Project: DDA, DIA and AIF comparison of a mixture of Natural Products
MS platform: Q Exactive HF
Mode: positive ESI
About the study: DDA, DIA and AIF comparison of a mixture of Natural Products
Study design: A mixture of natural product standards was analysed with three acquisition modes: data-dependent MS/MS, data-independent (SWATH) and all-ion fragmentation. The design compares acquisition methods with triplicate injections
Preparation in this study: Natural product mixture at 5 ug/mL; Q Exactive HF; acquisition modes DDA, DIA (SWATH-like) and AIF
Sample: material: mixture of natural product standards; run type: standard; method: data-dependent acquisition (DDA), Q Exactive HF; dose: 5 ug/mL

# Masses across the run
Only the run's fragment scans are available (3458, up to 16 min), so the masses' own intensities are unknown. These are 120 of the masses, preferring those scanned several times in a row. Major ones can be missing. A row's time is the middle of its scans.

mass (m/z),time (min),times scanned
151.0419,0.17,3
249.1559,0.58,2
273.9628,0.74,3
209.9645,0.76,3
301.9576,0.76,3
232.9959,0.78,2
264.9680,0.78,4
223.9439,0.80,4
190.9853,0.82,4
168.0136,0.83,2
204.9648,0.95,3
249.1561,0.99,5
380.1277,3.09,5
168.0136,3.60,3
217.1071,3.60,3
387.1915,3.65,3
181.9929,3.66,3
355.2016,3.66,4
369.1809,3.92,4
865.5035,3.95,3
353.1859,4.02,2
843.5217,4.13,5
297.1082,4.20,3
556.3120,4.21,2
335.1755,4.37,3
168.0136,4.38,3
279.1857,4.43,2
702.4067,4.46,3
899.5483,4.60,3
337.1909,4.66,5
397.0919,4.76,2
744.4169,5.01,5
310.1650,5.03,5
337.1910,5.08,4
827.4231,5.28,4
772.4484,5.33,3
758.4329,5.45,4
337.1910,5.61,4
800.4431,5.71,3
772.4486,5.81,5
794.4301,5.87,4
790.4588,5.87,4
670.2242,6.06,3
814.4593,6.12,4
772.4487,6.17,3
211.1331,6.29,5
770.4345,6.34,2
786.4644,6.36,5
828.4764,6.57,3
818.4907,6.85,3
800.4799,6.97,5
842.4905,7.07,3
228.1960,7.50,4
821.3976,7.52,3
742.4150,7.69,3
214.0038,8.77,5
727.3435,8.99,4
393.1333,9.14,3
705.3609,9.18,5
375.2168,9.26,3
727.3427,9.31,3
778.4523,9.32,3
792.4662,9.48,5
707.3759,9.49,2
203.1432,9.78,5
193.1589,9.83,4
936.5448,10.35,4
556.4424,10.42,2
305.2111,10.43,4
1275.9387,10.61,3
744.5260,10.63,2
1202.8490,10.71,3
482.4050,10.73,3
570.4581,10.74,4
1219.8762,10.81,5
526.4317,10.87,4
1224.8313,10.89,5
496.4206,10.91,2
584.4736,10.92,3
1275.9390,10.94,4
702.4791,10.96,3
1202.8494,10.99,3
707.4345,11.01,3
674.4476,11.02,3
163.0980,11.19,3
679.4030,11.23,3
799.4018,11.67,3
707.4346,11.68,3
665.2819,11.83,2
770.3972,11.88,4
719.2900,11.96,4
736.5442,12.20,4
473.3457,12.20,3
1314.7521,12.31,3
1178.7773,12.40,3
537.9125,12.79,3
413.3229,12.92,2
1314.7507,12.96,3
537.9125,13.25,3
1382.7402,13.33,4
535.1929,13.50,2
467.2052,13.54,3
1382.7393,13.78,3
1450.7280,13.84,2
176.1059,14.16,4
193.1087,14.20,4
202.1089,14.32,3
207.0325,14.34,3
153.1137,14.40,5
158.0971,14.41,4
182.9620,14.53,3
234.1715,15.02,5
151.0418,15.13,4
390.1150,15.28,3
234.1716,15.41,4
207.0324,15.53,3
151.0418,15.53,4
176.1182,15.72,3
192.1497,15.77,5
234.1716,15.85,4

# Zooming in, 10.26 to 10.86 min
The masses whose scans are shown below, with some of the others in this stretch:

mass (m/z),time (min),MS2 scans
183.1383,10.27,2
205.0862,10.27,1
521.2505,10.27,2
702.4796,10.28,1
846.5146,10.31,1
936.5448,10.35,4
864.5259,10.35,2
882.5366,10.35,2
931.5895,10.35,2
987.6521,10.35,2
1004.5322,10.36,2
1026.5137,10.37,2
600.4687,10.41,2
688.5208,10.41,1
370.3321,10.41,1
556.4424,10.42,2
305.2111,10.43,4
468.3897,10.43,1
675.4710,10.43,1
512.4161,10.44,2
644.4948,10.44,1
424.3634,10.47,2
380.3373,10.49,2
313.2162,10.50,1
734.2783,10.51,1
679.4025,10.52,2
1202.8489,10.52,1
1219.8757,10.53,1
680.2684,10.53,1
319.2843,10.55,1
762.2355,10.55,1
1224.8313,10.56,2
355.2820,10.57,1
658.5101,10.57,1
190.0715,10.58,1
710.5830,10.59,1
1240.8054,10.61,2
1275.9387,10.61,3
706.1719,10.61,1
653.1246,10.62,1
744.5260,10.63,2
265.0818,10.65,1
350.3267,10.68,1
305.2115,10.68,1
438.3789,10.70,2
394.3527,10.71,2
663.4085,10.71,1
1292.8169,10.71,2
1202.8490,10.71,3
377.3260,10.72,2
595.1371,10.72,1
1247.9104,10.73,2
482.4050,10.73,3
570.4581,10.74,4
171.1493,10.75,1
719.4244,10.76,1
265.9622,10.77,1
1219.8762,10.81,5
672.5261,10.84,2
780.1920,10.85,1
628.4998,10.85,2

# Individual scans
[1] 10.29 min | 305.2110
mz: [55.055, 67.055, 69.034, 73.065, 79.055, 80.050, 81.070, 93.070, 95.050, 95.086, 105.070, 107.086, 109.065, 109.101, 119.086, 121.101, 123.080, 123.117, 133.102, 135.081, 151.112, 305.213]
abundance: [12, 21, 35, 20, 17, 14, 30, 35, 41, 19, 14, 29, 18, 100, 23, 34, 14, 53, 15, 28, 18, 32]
Composition C19H29O3+; not identified further.
Peak formulas, by exact mass:
55.055: C4H7+
67.055: C5H7+
69.034: C4H5O+
73.065: C4H9O+
79.055: C6H7+
81.070: C6H9+
93.070: C7H9+
95.050: C6H7O+
95.086: C7H11+
105.070: C8H9+
107.086: C8H11+
109.065: C7H9O+
109.101: C8H13+
119.086: C9H11+
121.101: C9H13+
123.080: C8H11O+
123.117: C9H15+
133.102: C10H13+
135.081: C9H11O+
151.112: C10H15O+
305.213: C19H29O3+ precursor

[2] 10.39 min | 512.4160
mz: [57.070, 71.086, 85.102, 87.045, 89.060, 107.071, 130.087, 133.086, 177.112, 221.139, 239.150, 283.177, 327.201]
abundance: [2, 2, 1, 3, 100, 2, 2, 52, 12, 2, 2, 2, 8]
Ion C26H58NO8+, likely [M+NH4]+ of C26H54O8; structure open. Class: Organooxygen compounds.
Peak formulas, by exact mass:
89.060: C4H9O2+
133.086: C6H13O3+
177.112: C8H17O4+

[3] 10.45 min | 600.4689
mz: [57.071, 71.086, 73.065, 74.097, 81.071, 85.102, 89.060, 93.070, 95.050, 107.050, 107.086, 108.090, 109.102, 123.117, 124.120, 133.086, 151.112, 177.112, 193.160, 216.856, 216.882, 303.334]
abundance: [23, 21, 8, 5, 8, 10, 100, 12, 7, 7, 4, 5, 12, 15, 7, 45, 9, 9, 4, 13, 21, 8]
[M+NH4]+ of C30H62O10. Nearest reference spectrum Polidocanol, CCCCCCCCCCCCOCCOCCOCCOCCOCCOCCOCCOCCOCCO; the fit is partial, so an isomer is as likely. Chain isomers are possible. Compound class: Organooxygen compounds.
Peak formulas, by exact mass:
57.071: C4H9+
71.086: C5H11+
73.065: C4H9O+
85.102: C6H13+
89.060: C4H9O2+
133.086: C6H13O3+
177.112: C8H17O4+

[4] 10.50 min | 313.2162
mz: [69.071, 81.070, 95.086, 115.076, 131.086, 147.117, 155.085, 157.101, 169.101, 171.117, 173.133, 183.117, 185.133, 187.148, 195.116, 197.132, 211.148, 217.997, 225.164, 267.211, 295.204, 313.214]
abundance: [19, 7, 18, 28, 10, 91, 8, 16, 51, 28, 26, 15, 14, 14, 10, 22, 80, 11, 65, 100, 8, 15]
Composition C21H29O2+; not identified further. Class: Prenol lipids.
Peak formulas, by exact mass:
69.071: C5H9+
81.070: C6H9+
95.086: C7H11+
115.076: C6H11O2+
131.086: C10H11+
147.117: C11H15+
155.085: C12H11+
157.101: C12H13+
169.101: C13H13+
171.117: C13H15+
173.133: C13H17+
183.117: C14H15+
185.133: C14H17+
187.148: C14H19+
195.116: C15H15+
197.132: C15H17+
211.148: C16H19+
225.164: C17H21+ (C4H8O2 lost)
267.211: C20H27+ (CH2O2 lost)
313.214: C21H29O2+ precursor

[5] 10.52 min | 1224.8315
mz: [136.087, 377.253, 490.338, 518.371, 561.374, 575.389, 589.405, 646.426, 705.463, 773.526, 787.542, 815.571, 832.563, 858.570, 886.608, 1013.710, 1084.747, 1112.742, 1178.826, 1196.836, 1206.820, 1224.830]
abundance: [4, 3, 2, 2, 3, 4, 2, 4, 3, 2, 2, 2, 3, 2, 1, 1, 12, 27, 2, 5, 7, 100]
Ion C62H111N11NaO12+, likely [M+Na]+ of C62H111N11O12; structure open.
Peak formulas, by exact mass:
136.087: C7H10N3+
1084.747: C54H99N11NaO10+
1112.742: C55H99N11NaO11+
1178.826: C61H109N11NaO10+ (CH2O2 lost)
1196.836: C61H111N11NaO11+ (CO lost)
1206.820: C62H109N11NaO11+ (H2O lost)
1224.830: C62H111N11NaO12+ precursor

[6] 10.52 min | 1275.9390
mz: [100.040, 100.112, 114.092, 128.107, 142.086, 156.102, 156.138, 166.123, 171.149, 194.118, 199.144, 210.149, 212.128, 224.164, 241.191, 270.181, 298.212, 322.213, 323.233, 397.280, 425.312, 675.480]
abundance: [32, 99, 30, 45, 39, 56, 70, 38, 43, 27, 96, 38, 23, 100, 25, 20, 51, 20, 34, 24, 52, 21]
Composition C66H123N12O12+; not identified further.
Peak formulas, by exact mass:
100.040: C4H6NO2+
100.112: C6H14N+
114.092: C6H12NO+
128.107: C7H14NO+
142.086: C7H12NO2+
156.102: C8H14NO2+
156.138: C9H18NO+
166.123: C10H16NO+
171.149: C9H19N2O+
194.118: C11H16NO2+
199.144: C10H19N2O2+
210.149: C12H20NO2+
212.128: C11H18NO3+
224.164: C13H22NO2+
241.191: C13H25N2O2+
270.181: C13H24N3O3+
298.212: C15H28N3O3+
322.213: C17H28N3O3+
323.233: C18H31N2O3+

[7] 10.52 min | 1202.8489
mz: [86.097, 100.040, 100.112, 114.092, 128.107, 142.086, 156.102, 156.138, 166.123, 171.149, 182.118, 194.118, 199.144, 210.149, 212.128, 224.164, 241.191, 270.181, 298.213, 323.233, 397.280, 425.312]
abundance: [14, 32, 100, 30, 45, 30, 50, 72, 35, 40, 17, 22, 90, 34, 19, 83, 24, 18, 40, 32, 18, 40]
Elutes with scan 5, and the two masses fit one molecule, C62H111N11O12, as [M+Na]+ there and [M+H]+ here. That would make the ion C62H112N11O12+.
Peak formulas, by exact mass:
86.097: C5H12N+
100.040: C4H6NO2+
100.112: C6H14N+
114.092: C6H12NO+
128.107: C7H14NO+
142.086: C7H12NO2+
156.102: C8H14NO2+
156.138: C9H18NO+
166.123: C10H16NO+
171.149: C9H19N2O+
182.118: C10H16NO2+
194.118: C11H16NO2+
199.144: C10H19N2O2+
210.149: C12H20NO2+
212.128: C11H18NO3+
224.164: C13H22NO2+
241.191: C13H25N2O2+
270.181: C13H24N3O3+
298.213: C15H28N3O3+
323.233: C18H31N2O3+

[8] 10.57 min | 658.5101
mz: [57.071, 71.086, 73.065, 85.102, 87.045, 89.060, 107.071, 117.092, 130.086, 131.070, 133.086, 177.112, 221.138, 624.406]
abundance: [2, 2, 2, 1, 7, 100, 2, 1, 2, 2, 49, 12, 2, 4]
Ion C33H72NO11+, likely [M+NH4]+ of C33H68O11; structure open. Class: Organooxygen compounds.
Chance of each structure for C33H68O11 [M+NH4]+:
C13-Alcohol-10-ethoxylate, CCCCCCCCCCCCCOCCOCCOCCOCCOCCOCCOCCOCCOCCOCCO (23%)
CCCCCCCCCCCC(C)OCCOCCOCCOCCOCCOCCOCCOCCOCCOCCO (20%)
CC(C)CCCCCCCCCCOCCOCCOCCOCCOCCOCCOCCOCCOCCOCCO (5%)
not listed (52%)
Peak formulas, by exact mass:
87.045: C4H7O2+
89.060: C4H9O2+
133.086: C6H13O3+
177.112: C8H17O4+

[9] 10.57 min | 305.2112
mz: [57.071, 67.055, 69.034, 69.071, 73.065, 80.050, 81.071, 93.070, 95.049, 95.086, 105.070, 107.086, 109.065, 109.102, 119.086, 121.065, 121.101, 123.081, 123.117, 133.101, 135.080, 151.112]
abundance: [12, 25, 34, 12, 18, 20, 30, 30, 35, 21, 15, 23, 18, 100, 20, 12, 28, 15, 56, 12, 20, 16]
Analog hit: FA 18:3;O2 | [M+H-H2O]+ | delta +12.0000 | +C. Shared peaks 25, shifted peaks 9. Ion formula C19H29O3+. The formula is firmer than the structure.
Peak formulas, by exact mass:
67.055: C5H7+
69.034: C4H5O+
69.071: C5H9+
81.071: C6H9+
93.070: C7H9+
95.049: C6H7O+
95.086: C7H11+
105.070: C8H9+
107.086: C8H11+
109.065: C7H9O+
109.102: C8H13+
119.086: C9H11+
121.065: C8H9O+
121.101: C9H13+
123.081: C8H11O+
123.117: C9H15+
133.101: C10H13+
135.080: C9H11O+
151.112: C10H15O+

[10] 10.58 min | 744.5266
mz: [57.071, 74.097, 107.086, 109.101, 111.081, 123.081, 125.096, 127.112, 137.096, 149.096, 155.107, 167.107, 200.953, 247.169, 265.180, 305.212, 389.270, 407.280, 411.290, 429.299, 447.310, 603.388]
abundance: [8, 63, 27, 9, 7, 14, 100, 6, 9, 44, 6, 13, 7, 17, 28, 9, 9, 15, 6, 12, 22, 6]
Composition C40H74NO11+; not identified further.
Peak formulas, by exact mass:
57.071: C4H9+
107.086: C8H11+
109.101: C8H13+
111.081: C7H11O+
123.081: C8H11O+
125.096: C8H13O+
127.112: C8H15O+
137.096: C9H13O+
149.096: C10H13O+
155.107: C9H15O2+
167.107: C10H15O2+
247.169: C16H23O2+
265.180: C16H25O3+
305.212: C19H29O3+
389.270: C24H37O4+
407.280: C24H39O5+

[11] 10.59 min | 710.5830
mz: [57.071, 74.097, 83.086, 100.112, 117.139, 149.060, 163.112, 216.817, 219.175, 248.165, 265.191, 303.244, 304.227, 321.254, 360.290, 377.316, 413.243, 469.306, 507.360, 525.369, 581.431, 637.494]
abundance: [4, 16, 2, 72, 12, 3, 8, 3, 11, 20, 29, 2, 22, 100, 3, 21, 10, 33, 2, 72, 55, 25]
Small ions: 163.112 C11H15O+, 117.139 C6H17N2+, 100.112 C6H14N+, 74.097 C4H12N+. No formula scored well. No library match.

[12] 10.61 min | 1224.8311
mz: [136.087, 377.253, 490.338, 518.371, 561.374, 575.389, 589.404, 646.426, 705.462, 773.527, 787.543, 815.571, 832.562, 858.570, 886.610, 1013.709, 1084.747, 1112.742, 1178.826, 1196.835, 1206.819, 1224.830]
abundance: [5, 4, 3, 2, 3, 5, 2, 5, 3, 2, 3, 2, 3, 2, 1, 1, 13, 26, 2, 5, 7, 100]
Composition C62H111N11NaO12+; not identified further.
Peak formulas, by exact mass:
136.087: C7H10N3+
1084.747: C54H99N11NaO10+
1112.742: C55H99N11NaO11+
1178.826: C61H109N11NaO10+ (CH2O2 lost)
1196.835: C61H111N11NaO11+ (CO lost)
1206.819: C62H109N11NaO11+ (H2O lost)
1224.830: C62H111N11NaO12+ precursor

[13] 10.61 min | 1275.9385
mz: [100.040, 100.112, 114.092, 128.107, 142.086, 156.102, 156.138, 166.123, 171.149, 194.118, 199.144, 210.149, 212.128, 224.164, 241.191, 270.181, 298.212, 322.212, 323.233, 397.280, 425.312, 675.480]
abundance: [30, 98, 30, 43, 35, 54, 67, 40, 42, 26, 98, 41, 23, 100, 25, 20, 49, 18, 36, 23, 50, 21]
Composition C66H123N12O12+; not identified further.
Peak formulas, by exact mass:
100.040: C4H6NO2+
100.112: C6H14N+
114.092: C6H12NO+
128.107: C7H14NO+
142.086: C7H12NO2+
156.102: C8H14NO2+
156.138: C9H18NO+
166.123: C10H16NO+
171.149: C9H19N2O+
194.118: C11H16NO2+
199.144: C10H19N2O2+
210.149: C12H20NO2+
212.128: C11H18NO3+
224.164: C13H22NO2+
241.191: C13H25N2O2+
270.181: C13H24N3O3+
298.212: C15H28N3O3+
322.212: C17H28N3O3+
323.233: C18H31N2O3+

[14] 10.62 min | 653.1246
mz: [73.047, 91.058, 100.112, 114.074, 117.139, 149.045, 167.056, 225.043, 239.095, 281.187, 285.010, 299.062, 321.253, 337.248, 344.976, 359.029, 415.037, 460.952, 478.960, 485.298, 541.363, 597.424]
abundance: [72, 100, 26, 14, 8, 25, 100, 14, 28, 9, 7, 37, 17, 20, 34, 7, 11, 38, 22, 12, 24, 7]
Reads as siloxane background ion.

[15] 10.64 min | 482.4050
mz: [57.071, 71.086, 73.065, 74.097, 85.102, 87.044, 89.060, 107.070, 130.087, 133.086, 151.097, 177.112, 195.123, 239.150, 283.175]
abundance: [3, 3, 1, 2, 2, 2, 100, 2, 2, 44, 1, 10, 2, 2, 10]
Ion C25H56NO7+, likely [M+NH4]+ of C25H52O7; structure open. Class: Organooxygen compounds.
Chance of each structure for C25H52O7 [M+NH4]+:
CCCCCCCCCCCCCOCCOCCOCCOCCOCCOCCO (27%)
CCCCCCCCCCCC(C)OCCOCCOCCOCCOCCOCCO (in silico) (8%)
not listed (65%)
Peak formulas, by exact mass:
283.175: C12H27O7+

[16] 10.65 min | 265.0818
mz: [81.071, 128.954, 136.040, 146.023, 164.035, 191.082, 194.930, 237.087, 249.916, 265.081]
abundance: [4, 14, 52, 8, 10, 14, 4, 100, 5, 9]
Composition C12H13N2O5+; not identified further.
Peak formulas, by exact mass:
136.040: C7H6NO2+
164.035: C8H6NO3+
191.082: C10H11N2O2+ (C2H2O3 lost)
237.087: C11H13N2O4+ (CO lost)
265.081: C12H13N2O5+ precursor

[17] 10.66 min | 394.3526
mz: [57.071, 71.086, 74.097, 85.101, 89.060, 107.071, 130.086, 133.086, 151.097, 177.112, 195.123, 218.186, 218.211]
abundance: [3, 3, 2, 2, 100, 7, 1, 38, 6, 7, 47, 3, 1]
Ion C21H48NO5+, likely [M+NH4]+ of C21H44O5; structure open. Class: Organooxygen compounds.
Chance of each structure for C21H44O5 [M+NH4]+:
2-[2-[2-(2-tridecoxyethoxy)ethoxy]ethoxy]ethanol, CCCCCCCCCCCCCOCCOCCOCCOCCO (13%)
2-[2-[2-(2-tridecan-7-yloxyethoxy)ethoxy]ethoxy]ethanol, CCCCCCC(CCCCCC)OCCOCCOCCOCCO (6%)
CCCCCCCCCCCC(C)OCCOCCOCCOCCO (in silico) (4%)
not listed (77%)
Peak formulas, by exact mass:
107.071: C4H11O3+
151.097: C6H15O4+
195.123: C8H19O5+

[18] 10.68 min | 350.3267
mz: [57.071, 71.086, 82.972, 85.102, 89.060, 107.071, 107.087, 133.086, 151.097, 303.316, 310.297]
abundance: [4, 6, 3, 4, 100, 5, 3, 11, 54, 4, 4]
[M+NH4]+ of C19H40O4; a weak lead is 2-[2-(2-tridecoxyethoxy)ethoxy]ethanol, CCCCCCCCCCCCCOCCOCCOCCO or something close to it. Class: Organooxygen compounds.
Peak formulas, by exact mass:
57.071: C4H9+
71.086: C5H11+
107.071: C4H11O3+
151.097: C6H15O4+

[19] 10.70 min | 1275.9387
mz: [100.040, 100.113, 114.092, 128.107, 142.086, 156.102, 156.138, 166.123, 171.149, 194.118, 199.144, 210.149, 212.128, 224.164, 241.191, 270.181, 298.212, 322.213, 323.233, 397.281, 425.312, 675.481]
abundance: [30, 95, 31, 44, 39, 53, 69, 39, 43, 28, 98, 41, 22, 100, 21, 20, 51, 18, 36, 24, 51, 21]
Composition C66H123N12O12+; not identified further.
Peak formulas, by exact mass:
100.040: C4H6NO2+
100.113: C6H14N+
114.092: C6H12NO+
128.107: C7H14NO+
142.086: C7H12NO2+
156.102: C8H14NO2+
156.138: C9H18NO+
166.123: C10H16NO+
171.149: C9H19N2O+
194.118: C11H16NO2+
199.144: C10H19N2O2+
210.149: C12H20NO2+
212.128: C11H18NO3+
224.164: C13H22NO2+
241.191: C13H25N2O2+
270.181: C13H24N3O3+
298.212: C15H28N3O3+
322.213: C17H28N3O3+
323.233: C18H31N2O3+

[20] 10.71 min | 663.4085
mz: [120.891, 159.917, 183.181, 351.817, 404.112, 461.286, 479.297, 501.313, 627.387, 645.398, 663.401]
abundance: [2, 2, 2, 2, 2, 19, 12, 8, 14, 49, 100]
Neutral losses: H2O to 645.398, 2 H2O to 627.387. No formula scored well. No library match.

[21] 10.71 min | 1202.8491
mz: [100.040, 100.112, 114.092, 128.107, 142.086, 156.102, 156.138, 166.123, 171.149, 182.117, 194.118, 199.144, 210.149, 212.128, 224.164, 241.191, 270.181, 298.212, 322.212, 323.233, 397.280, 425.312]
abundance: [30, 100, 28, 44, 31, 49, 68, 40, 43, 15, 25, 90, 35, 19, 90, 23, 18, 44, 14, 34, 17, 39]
Ion C62H112N11O12+, likely [M+H]+ of C62H111N11O12; structure open. Class: Peptidomimetics.
Peak formulas, by exact mass:
100.040: C4H6NO2+
100.112: C6H14N+
114.092: C6H12NO+
128.107: C7H14NO+
142.086: C7H12NO2+
156.102: C8H14NO2+
156.138: C9H18NO+
166.123: C10H16NO+
171.149: C9H19N2O+
182.117: C10H16NO2+
194.118: C11H16NO2+
199.144: C10H19N2O2+
210.149: C12H20NO2+
212.128: C11H18NO3+
224.164: C13H22NO2+
241.191: C13H25N2O2+
270.181: C13H24N3O3+
298.212: C15H28N3O3+
322.212: C17H28N3O3+
323.233: C18H31N2O3+

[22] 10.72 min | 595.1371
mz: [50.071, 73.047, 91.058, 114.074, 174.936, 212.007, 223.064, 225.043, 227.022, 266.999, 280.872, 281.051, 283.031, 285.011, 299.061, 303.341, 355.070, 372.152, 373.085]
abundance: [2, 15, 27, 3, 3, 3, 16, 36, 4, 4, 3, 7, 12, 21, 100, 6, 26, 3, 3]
Reads as siloxane background ion.

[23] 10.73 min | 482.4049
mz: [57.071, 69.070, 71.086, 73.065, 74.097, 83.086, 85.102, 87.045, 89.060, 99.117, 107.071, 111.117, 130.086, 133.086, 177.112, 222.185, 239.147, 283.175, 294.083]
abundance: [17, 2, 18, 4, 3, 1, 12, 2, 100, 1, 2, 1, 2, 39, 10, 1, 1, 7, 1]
Ion C25H56NO7+, likely [M+NH4]+ of C25H52O7; structure open. Class: Organooxygen compounds.
Peak formulas, by exact mass:
57.071: C4H9+
71.086: C5H11+
73.065: C4H9O+
85.102: C6H13+
283.175: C12H27O7+

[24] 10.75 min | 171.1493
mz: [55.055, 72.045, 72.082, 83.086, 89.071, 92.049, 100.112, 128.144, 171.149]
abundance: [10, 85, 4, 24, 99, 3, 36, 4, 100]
Ion C9H19N2O+, likely [M+H]+ of C9H18N2O; structure open.
Peak formulas, by exact mass:
55.055: C4H7+
72.045: C3H6NO+ (C6H13N lost)
83.086: C6H11+ (C3H8N2O lost)
89.071: C3H9N2O+ (C6H10 lost)
100.112: C6H14N+ (C3H5NO lost)
128.144: C8H18N+ (HNCO lost)
171.149: C9H19N2O+ precursor

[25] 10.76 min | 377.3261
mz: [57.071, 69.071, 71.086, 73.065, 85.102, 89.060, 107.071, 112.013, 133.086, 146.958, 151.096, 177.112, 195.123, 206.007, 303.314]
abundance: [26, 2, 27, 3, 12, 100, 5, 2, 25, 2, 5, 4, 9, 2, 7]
Appears at about the same time as scan 17, and together they fit one molecule, C21H44O5, as [M+NH4]+ there and [M+H]+ here. [M+H]+ of C21H44O5; a weak lead is 2-[2-[2-(2-tridecoxyethoxy)ethoxy]ethoxy]ethanol, CCCCCCCCCCCCCOCCOCCOCCOCCO or something close to it. Class: Organooxygen compounds.
Peak formulas, by exact mass:
57.071: C4H9+
71.086: C5H11+
85.102: C6H13+
107.071: C4H11O3+
151.096: C6H15O4+
195.123: C8H19O5+

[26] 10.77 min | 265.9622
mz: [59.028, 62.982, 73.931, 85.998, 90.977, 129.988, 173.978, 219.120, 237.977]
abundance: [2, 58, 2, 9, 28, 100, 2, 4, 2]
Reads as inorganic or metal-containing ion.

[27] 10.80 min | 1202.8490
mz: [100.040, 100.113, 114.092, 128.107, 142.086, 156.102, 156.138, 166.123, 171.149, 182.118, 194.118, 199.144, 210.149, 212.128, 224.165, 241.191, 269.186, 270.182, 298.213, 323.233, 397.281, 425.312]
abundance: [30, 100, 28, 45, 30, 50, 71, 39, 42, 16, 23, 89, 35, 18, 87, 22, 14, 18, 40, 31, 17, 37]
Ion C62H112N11O12+, likely [M+H]+ of C62H111N11O12; structure open. Class: Peptidomimetics.
Peak formulas, by exact mass:
100.040: C4H6NO2+
100.113: C6H14N+
114.092: C6H12NO+
128.107: C7H14NO+
142.086: C7H12NO2+
156.102: C8H14NO2+
156.138: C9H18NO+
166.123: C10H16NO+
171.149: C9H19N2O+
182.118: C10H16NO2+
194.118: C11H16NO2+
199.144: C10H19N2O2+
210.149: C12H20NO2+
212.128: C11H18NO3+
224.165: C13H22NO2+
241.191: C13H25N2O2+
269.186: C14H25N2O3+
270.182: C13H24N3O3+
298.213: C15H28N3O3+
323.233: C18H31N2O3+

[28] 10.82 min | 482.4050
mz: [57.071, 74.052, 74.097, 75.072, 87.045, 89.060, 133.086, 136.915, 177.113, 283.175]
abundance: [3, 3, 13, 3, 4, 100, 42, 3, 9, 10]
Ion C25H56NO7+, likely [M+NH4]+ of C25H52O7; structure open. Class: Organooxygen compounds.
Chance of each structure for C25H52O7 [M+NH4]+:
CCCCCCCCCCCCCOCCOCCOCCOCCOCCOCCO (21%)
CCCCCCCCCCCC(C)OCCOCCOCCOCCOCCOCCO (in silico) (12%)
CC(C)CCCCCCCCCCOCCOCCOCCOCCOCCOCCO (3%)
not listed (64%)
Peak formulas, by exact mass:
87.045: C4H7O2+
283.175: C12H27O7+

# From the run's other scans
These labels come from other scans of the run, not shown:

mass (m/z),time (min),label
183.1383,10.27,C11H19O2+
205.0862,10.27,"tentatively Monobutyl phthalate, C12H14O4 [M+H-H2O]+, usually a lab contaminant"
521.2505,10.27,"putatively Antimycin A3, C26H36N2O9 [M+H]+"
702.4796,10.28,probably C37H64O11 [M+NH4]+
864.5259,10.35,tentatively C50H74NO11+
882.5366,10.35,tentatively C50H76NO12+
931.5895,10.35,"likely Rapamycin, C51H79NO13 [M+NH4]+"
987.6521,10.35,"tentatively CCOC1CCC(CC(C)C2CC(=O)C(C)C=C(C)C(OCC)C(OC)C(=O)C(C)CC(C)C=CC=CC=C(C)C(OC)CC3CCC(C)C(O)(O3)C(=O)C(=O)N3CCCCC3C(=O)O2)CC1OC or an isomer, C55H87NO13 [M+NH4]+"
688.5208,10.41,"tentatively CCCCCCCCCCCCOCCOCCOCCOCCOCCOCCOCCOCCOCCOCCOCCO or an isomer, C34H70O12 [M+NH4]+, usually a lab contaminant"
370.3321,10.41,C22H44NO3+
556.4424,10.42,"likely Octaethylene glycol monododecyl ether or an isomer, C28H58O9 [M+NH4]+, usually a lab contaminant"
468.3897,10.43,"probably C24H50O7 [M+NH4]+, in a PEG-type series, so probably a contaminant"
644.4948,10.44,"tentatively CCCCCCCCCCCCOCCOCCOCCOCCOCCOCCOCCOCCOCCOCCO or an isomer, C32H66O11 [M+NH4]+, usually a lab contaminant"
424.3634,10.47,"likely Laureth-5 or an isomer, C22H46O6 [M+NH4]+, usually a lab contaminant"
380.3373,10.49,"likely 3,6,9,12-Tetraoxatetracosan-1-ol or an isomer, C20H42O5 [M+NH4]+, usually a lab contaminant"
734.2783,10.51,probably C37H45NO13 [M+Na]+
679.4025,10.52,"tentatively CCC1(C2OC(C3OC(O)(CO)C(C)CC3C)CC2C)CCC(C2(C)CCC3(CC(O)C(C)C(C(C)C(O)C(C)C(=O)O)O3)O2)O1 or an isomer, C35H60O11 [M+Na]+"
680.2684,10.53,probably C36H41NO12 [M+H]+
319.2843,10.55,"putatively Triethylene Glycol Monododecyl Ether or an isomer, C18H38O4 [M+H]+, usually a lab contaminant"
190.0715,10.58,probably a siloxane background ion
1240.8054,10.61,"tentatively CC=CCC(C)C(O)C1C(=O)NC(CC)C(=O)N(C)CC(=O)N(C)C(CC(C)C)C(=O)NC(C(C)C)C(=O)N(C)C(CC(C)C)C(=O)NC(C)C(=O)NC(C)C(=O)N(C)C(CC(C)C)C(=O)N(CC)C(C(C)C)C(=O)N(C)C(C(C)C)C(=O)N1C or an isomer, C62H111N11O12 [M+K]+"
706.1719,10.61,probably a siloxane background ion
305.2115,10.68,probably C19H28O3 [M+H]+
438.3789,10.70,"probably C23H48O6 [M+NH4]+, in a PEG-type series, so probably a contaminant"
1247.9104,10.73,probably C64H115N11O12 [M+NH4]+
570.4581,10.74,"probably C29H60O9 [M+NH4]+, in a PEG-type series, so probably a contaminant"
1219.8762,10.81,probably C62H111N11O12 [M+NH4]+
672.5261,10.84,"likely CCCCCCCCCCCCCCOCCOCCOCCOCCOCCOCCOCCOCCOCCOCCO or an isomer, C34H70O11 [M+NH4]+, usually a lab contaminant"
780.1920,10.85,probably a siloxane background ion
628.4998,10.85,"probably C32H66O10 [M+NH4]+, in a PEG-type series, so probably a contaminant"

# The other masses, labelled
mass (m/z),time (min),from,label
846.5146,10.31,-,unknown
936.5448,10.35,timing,probably [M+Na]+ of the molecule that gives 931.5895 (likely Rapamycin)
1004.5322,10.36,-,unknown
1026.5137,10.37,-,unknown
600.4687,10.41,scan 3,"tentatively Polidocanol or an isomer, C30H62O10 [M+NH4]+, usually a lab contaminant"
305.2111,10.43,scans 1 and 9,C19H29O3+
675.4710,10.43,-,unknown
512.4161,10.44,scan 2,"probably C26H54O8 [M+NH4]+, in a PEG-type series, so probably a contaminant"
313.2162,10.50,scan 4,C21H29O2+
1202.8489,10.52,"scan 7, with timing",probably [M+H]+ of the molecule that gives 1240.8054 (C62H111N11O12)
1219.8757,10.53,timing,probably [M+NH4]+ of the molecule that gives 1240.8054 (C62H111N11O12)
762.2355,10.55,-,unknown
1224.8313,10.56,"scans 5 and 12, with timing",probably [M+Na]+ of the molecule that gives 1240.8054 (C62H111N11O12)
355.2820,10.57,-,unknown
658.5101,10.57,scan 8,probably C33H68O11 [M+NH4]+
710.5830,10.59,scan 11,unknown
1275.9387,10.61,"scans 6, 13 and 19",C66H123N12O12+
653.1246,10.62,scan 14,probably a siloxane background ion
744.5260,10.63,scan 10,C40H74NO11+
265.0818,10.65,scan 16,C12H13N2O5+
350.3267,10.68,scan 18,"tentatively 2-[2-(2-tridecoxyethoxy)ethoxy]ethanol or an isomer, C19H40O4 [M+NH4]+, usually a lab contaminant"
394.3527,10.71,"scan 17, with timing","probably [M+NH4]+ of the molecule that gives 377.3260 (C21H44O5), usually a lab contaminant"
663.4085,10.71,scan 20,unknown
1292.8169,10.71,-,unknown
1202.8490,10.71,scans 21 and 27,probably C62H111N11O12 [M+H]+
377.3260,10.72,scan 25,"tentatively 2-[2-[2-(2-tridecoxyethoxy)ethoxy]ethoxy]ethanol or an isomer, C21H44O5 [M+H]+, usually a lab contaminant"
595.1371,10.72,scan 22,probably a siloxane background ion
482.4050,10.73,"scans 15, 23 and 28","probably C25H52O7 [M+NH4]+, in a PEG-type series, so probably a contaminant"
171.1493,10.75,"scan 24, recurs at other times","probably C9H18N2O [M+H]+ (perhaps background, or a peak's tail)"
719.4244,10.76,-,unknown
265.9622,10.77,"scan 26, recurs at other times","probably an inorganic or metal-containing ion (perhaps background, or a peak's tail)"

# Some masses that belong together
- At 10.35 min, 2 masses probably come from one molecule, likely Rapamycin (C51H79NO13): 931.5895 [M+NH4]+ and 936.5448 [M+Na]+.
- At 10.61 min, 4 masses probably come from one molecule, tentatively CC=CCC(C)C(O)C1C(=O)NC(CC)C(=O)N(C)CC(=O)N(C)C(CC(C)C)C(=O)NC(C(C)C)C(=O)N(C)C(CC(C)C)C(=O)NC(C)C(=O)NC(C)C(=O)N(C)C(CC(C)C)C(=O)N(CC)C(C(C)C)C(=O)N(C)C(C(C)C)C(=O)N1C or an isomer (C62H111N11O12): 1240.8054 [M+K]+, 1202.8489 [M+H]+, 1224.8313 [M+Na]+ and 1219.8757 [M+NH4]+.
- At 10.72 min, 2 masses probably come from one molecule, tentatively 2-[2-[2-(2-tridecoxyethoxy)ethoxy]ethoxy]ethanol or an isomer (C21H44O5), usually a lab contaminant: 377.3260 [M+H]+ and 394.3527 [M+NH4]+.